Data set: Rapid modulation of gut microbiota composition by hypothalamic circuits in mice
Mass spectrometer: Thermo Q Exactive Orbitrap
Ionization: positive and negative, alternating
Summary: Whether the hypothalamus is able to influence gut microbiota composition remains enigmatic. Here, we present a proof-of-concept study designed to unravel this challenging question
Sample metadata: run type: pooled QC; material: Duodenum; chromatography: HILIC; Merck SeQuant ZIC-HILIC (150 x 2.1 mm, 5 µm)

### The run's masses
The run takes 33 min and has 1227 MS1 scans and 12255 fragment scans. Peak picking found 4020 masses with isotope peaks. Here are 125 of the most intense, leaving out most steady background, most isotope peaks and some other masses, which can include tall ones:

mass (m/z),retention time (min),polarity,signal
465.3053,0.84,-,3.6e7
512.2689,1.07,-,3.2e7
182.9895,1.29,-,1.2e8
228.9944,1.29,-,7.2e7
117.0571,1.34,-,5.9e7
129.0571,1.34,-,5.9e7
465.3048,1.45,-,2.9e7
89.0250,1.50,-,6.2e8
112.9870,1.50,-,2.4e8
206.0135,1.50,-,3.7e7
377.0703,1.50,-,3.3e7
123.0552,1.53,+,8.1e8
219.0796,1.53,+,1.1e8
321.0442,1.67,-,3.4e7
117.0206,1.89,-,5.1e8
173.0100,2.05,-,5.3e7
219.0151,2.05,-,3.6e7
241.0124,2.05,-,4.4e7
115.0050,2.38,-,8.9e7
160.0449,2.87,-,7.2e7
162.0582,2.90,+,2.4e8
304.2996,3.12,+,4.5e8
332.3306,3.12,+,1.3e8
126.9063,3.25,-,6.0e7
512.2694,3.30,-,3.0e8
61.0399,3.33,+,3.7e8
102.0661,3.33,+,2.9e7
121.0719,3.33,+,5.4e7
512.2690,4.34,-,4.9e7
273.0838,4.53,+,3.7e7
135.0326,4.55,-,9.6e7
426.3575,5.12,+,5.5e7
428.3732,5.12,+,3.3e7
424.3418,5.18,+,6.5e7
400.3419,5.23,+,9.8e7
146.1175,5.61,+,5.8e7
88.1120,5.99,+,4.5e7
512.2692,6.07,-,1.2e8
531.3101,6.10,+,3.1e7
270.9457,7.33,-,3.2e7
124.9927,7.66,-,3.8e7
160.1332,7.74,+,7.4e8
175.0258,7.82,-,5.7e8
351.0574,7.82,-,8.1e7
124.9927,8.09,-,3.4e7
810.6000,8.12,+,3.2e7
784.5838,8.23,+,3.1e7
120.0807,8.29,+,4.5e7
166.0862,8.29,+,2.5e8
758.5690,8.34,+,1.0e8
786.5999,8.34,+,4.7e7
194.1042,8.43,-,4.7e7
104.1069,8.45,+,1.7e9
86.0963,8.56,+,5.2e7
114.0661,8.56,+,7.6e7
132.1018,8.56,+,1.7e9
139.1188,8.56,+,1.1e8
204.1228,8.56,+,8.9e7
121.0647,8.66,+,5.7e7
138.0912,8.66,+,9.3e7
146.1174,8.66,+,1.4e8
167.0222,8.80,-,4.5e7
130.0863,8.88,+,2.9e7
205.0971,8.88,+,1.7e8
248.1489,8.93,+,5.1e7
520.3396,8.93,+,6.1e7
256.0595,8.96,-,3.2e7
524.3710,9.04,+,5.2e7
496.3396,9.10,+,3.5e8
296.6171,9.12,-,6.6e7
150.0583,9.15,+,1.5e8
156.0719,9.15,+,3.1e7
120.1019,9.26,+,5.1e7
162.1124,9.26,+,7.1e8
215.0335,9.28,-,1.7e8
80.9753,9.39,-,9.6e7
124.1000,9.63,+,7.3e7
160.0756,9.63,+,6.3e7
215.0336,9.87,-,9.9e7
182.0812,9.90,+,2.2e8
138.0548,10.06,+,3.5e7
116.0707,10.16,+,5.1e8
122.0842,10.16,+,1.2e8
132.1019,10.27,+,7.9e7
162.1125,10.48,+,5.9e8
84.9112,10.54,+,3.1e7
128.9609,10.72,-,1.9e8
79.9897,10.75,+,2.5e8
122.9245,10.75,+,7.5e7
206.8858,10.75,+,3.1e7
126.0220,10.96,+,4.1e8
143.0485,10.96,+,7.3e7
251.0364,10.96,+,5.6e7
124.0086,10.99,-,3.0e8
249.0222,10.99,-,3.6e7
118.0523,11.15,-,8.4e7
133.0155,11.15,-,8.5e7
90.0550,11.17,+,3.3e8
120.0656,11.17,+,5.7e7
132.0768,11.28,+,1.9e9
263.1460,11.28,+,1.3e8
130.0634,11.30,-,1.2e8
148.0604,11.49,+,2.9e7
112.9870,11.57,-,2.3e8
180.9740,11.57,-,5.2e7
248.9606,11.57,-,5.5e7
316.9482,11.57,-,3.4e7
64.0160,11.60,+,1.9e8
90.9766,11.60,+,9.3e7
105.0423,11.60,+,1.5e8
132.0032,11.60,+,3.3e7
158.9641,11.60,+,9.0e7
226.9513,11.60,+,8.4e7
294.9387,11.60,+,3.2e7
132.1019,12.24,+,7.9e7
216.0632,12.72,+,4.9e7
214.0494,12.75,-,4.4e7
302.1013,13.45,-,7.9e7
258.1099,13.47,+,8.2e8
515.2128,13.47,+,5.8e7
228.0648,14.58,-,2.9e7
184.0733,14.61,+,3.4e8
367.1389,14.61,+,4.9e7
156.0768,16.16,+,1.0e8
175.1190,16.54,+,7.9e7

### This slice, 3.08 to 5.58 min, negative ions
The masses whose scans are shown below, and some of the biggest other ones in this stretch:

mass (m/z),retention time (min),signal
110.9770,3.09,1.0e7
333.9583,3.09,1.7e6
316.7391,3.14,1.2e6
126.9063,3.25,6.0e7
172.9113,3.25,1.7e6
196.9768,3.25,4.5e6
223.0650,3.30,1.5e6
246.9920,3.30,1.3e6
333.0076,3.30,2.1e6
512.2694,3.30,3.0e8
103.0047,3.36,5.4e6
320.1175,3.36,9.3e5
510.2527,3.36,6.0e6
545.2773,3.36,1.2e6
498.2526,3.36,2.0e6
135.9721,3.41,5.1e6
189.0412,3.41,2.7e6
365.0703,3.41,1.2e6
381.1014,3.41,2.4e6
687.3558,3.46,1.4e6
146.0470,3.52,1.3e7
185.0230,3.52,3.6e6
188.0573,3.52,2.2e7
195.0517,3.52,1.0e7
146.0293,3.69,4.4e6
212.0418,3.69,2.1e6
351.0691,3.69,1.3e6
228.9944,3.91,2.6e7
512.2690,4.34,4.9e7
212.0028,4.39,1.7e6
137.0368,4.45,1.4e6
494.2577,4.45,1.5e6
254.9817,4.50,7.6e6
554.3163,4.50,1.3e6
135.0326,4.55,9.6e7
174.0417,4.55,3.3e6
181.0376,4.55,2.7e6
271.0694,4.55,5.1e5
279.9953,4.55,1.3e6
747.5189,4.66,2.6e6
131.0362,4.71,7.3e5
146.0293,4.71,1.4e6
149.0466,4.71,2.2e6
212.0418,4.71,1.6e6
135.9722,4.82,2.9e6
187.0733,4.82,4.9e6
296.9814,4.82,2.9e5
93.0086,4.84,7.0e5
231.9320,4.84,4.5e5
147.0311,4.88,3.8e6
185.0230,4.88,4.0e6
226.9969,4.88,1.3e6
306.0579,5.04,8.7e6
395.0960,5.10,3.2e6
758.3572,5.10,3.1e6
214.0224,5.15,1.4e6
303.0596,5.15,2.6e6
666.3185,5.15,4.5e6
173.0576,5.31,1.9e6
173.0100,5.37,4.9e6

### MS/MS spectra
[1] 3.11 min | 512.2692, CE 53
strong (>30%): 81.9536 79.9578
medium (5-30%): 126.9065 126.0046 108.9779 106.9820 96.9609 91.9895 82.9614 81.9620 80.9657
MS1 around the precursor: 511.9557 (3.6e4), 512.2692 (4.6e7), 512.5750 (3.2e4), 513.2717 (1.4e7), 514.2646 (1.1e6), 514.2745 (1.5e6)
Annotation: Ion C26H42NO7S-, likely [M-H]- of C26H43NO7S; structure open. Much of the strong signal is not assigned to this ion.

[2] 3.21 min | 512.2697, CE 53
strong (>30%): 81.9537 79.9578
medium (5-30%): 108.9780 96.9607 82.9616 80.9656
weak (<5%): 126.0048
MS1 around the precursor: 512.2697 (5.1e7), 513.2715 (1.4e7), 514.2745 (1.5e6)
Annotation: Ion C26H42NO7S-, likely [M-H]- of C26H43NO7S; structure open. Much of the strong signal is not assigned to this ion.

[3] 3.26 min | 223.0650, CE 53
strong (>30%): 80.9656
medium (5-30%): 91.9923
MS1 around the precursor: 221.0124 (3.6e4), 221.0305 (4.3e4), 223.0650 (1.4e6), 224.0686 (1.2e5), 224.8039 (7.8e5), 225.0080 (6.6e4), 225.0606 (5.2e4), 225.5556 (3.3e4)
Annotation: Ion C8H15O5S-, likely [M-H]- of C8H16O5S; structure open. Confidence 0.82.
Peaks:
  80.9656 HO3S-

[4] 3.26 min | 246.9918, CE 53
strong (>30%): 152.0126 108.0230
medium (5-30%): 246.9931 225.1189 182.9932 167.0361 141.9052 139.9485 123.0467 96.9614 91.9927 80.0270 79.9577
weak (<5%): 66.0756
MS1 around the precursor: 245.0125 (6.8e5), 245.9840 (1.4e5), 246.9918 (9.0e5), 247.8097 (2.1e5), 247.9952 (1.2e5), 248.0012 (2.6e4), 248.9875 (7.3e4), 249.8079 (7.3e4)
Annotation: Ion formula C8H7O7S-; adduct and structure open. A better scan would help confirm this.

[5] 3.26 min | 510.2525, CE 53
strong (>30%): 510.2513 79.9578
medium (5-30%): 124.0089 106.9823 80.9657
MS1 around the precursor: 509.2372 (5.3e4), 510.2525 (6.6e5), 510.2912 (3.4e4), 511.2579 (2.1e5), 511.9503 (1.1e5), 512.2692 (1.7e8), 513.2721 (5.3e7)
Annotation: Ion formula probably C26H40NO7S-. Confidence 0.68. Likely class: Steroids and steroid derivatives.
Peaks:
  80.9657 HO3S-
  510.2513 C26H40NO7S- precursor

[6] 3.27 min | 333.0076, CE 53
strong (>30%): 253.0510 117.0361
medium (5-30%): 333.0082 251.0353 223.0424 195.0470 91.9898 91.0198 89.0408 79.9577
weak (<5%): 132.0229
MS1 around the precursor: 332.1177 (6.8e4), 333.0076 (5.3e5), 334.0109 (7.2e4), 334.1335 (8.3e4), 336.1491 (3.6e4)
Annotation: Ion C15H9O7S-, likely [M-H]- of C15H10O7S; structure open.

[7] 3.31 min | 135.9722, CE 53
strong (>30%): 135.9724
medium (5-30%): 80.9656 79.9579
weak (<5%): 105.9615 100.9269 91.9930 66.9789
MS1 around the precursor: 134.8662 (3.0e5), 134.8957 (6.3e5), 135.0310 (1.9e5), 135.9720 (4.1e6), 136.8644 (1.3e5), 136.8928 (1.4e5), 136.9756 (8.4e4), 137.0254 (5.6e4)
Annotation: Reads as inorganic or metal-containing ion. A better scan would help confirm this. Confidence 0.78.

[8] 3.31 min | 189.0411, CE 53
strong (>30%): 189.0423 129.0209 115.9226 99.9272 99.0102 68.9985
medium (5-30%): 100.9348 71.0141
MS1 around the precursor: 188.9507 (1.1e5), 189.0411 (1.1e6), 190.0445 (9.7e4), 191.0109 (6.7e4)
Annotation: Ion formula C7H9O6-; adduct and structure open. A better scan would help confirm this. Much of the strong signal is not assigned to this ion.

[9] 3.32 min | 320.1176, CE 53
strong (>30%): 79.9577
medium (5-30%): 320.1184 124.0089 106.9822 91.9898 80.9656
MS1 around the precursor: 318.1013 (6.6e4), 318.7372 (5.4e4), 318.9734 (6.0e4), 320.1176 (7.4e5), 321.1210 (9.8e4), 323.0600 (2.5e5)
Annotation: Candidate ion formulas, none certain: C13H22NO6S- 0.13. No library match.

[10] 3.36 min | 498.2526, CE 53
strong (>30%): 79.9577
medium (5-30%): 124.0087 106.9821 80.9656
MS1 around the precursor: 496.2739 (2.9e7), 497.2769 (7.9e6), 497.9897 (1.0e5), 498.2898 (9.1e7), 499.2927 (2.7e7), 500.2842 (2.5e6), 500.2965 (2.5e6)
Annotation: Ion C25H40NO7S-, likely [M-H]- of C25H41NO7S; structure open. Confidence 0.72. The spectrum may be mixed.
Candidates for C25H41NO7S [M-H]-, with the chance of each:
  0.12 CC(CC(=O)NCCS(=O)(=O)O)C1CCC2C3C(=O)CC4CC(O)CCC4(C)C3CC(O)C12C (in silico)
  0.88 none of these
Peaks:
  80.9656 HO3S-

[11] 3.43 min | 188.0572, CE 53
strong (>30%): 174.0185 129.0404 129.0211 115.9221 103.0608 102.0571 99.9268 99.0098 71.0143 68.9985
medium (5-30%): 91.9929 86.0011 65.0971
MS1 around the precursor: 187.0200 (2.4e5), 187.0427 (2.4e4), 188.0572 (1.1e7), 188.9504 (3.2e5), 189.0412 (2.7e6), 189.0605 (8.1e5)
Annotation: Mass differences fit C3H2O3 to 102.0571. Fragments with one fitting formula: 71.0143 C3H3O2-. No formula scored well. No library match.

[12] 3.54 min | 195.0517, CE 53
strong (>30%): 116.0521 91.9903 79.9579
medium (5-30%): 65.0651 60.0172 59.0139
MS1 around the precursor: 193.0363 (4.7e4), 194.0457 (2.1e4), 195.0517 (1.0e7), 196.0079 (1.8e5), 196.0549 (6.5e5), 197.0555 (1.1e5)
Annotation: Ion formula probably C6H11O7-. A better scan would help confirm this. Much of the strong signal is not assigned to this ion.

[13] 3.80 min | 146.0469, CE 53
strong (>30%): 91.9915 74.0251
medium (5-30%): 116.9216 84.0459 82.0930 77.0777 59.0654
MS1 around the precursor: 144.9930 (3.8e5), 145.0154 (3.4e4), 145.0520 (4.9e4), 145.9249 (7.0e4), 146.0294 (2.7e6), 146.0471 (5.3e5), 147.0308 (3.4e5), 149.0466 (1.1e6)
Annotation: Fragments with one fitting formula: 84.0459 C4H6NO-, 74.0251 C2H4NO2-. No formula scored well. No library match. The spectrum may be mixed.

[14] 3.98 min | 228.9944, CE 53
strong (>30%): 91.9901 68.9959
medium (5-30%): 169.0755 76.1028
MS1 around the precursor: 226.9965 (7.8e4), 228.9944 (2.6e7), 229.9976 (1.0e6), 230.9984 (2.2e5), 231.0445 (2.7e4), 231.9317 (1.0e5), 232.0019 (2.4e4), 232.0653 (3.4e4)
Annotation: Ion formula C4H3F6O4-; adduct and structure open. Confidence 0.97. Likely class: Organooxygen compounds. A better scan would help confirm this.
Peaks:
  68.9959 CF3-

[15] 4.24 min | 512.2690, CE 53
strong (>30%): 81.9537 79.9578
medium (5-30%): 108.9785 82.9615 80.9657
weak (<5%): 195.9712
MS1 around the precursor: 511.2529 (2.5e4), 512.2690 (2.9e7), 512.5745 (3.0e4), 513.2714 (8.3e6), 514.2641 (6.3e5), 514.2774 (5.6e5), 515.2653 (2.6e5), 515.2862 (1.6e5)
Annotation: Ion C26H42NO7S-, likely [M-H]- of C26H43NO7S; structure open. Much of the strong signal is not assigned to this ion.

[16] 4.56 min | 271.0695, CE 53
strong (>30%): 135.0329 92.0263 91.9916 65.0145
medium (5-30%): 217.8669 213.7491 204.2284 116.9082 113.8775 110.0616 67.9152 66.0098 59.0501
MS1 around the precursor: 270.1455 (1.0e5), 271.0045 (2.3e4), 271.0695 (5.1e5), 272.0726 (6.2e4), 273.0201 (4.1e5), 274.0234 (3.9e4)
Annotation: The ion at 135.0329 would be the monomer if this is a proton-bound dimer. Fragments with one fitting formula: 110.0616 C6H8NO-, 59.0501 C3H7O-. No formula scored well. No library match.

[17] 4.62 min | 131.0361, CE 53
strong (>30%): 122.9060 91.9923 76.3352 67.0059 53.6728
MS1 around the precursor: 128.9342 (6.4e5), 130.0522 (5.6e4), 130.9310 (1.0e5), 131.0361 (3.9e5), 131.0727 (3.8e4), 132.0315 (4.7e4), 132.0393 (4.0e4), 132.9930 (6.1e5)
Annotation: Ion formula probably C6H3N4-. Much of the strong signal is not assigned to this ion.

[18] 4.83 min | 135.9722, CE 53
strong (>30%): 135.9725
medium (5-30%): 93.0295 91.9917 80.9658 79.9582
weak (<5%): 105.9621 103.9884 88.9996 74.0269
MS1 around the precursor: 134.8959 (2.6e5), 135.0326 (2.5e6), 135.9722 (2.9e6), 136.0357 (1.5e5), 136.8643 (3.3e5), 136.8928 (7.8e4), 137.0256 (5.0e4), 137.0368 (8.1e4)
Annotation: Reads as inorganic or metal-containing ion. Confidence 0.80.

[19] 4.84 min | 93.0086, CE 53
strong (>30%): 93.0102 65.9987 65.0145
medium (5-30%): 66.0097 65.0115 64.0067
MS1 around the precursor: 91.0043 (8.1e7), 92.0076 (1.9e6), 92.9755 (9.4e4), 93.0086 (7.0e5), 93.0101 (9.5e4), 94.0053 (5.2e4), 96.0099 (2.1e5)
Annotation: Mass differences fit HCN to 65.9987, CO to 65.0145. No formula scored well. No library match.

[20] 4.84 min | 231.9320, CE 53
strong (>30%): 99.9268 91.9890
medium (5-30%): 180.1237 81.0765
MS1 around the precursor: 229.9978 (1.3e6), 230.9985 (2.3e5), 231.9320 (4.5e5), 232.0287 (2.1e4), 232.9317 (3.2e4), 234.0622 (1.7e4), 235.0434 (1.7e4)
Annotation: Reads as inorganic or metal-containing ion. A better scan would help confirm this. Confidence 0.78.

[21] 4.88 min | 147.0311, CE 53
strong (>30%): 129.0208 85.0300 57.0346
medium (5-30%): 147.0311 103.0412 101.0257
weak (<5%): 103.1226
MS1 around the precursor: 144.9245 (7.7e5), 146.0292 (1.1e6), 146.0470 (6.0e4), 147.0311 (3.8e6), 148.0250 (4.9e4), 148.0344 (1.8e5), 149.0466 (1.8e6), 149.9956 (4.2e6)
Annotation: Mass differences fit H2O to 129.0208, CO2 to 103.0412, CH2O2 to 101.0257. Fragments with one fitting formula: 85.0300 C4H5O2-, 57.0346 C3H5O-. No formula scored well. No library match.

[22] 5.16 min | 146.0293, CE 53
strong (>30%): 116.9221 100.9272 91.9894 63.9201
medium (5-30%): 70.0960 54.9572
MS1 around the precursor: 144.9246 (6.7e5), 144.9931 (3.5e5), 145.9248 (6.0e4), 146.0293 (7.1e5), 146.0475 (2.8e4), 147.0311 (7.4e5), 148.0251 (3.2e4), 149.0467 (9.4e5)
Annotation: Reads as inorganic or metal-containing ion. Confidence 0.65.

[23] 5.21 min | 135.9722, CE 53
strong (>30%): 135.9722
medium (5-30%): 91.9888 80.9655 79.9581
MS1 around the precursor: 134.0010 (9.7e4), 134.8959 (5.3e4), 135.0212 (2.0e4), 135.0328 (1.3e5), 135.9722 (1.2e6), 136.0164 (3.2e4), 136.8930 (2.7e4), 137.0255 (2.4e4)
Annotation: Reads as inorganic or metal-containing ion. A better scan would help confirm this. Confidence 0.78.

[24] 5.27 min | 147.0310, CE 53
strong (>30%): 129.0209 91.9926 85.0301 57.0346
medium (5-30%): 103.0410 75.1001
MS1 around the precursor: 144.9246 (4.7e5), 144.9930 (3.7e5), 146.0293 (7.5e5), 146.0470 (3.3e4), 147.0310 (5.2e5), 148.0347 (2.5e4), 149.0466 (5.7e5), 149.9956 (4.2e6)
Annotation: Mass differences fit H2O to 129.0209, CO2 to 103.0410. Fragments with one fitting formula: 85.0301 C4H5O2-, 57.0346 C3H5O-. No formula scored well. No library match.

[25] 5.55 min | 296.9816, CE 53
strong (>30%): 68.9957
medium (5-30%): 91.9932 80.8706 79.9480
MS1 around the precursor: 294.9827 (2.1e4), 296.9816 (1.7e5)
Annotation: Ion formula probably C5H4F6NaO6-. This ion alone may not settle the call. Confidence 0.90.

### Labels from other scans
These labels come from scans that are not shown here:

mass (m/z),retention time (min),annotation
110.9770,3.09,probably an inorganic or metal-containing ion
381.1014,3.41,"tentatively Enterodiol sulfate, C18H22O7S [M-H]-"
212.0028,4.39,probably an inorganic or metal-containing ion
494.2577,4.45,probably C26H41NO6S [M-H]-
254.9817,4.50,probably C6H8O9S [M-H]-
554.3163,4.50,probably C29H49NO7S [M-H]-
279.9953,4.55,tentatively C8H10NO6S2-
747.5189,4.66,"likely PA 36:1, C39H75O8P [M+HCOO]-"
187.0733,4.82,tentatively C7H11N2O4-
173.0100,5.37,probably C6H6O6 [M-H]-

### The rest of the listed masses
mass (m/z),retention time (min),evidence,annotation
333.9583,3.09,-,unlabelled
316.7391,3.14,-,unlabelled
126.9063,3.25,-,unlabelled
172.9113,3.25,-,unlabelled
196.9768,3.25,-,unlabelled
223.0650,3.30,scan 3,probably C8H16O5S [M-H]-
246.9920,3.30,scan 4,probably C8H7O7S-
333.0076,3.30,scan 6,probably C15H10O7S [M-H]-
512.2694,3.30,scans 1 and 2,probably C26H43NO7S [M-H]- (the spectrum may be mixed)
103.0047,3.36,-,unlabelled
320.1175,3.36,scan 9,unlabelled
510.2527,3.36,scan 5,tentatively C26H40NO7S-
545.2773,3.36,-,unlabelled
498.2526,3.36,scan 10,probably C25H41NO7S [M-H]- (the spectrum may be mixed)
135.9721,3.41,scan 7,probably an inorganic or metal-containing ion
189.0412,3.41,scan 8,probably C7H9O6- (the spectrum may be mixed)
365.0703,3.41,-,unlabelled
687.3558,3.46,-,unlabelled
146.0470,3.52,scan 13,unlabelled
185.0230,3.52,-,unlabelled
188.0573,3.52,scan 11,unlabelled
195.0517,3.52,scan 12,tentatively C6H11O7- (the spectrum may be mixed)
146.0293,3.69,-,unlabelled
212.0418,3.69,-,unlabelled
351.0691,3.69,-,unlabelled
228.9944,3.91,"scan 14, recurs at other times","probably C4H3F6O4- (perhaps background, or a peak's tail)"
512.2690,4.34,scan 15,probably C26H43NO7S [M-H]- (the spectrum may be mixed)
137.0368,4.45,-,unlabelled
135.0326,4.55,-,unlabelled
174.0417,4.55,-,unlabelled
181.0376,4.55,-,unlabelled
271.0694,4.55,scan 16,unlabelled
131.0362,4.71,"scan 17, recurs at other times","tentatively C6H3N4- (the spectrum may be mixed) (perhaps background, or a peak's tail)"
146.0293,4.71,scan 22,probably an inorganic or metal-containing ion
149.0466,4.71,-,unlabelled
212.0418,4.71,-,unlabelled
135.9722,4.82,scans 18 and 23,probably an inorganic or metal-containing ion
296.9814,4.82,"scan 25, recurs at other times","tentatively C5H4F6NaO6- (perhaps background, or a peak's tail)"
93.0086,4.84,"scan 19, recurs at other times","unlabelled (perhaps background, or a peak's tail)"
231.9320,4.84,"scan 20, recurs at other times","probably an inorganic or metal-containing ion (perhaps background, or a peak's tail)"
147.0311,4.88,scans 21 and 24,unlabelled
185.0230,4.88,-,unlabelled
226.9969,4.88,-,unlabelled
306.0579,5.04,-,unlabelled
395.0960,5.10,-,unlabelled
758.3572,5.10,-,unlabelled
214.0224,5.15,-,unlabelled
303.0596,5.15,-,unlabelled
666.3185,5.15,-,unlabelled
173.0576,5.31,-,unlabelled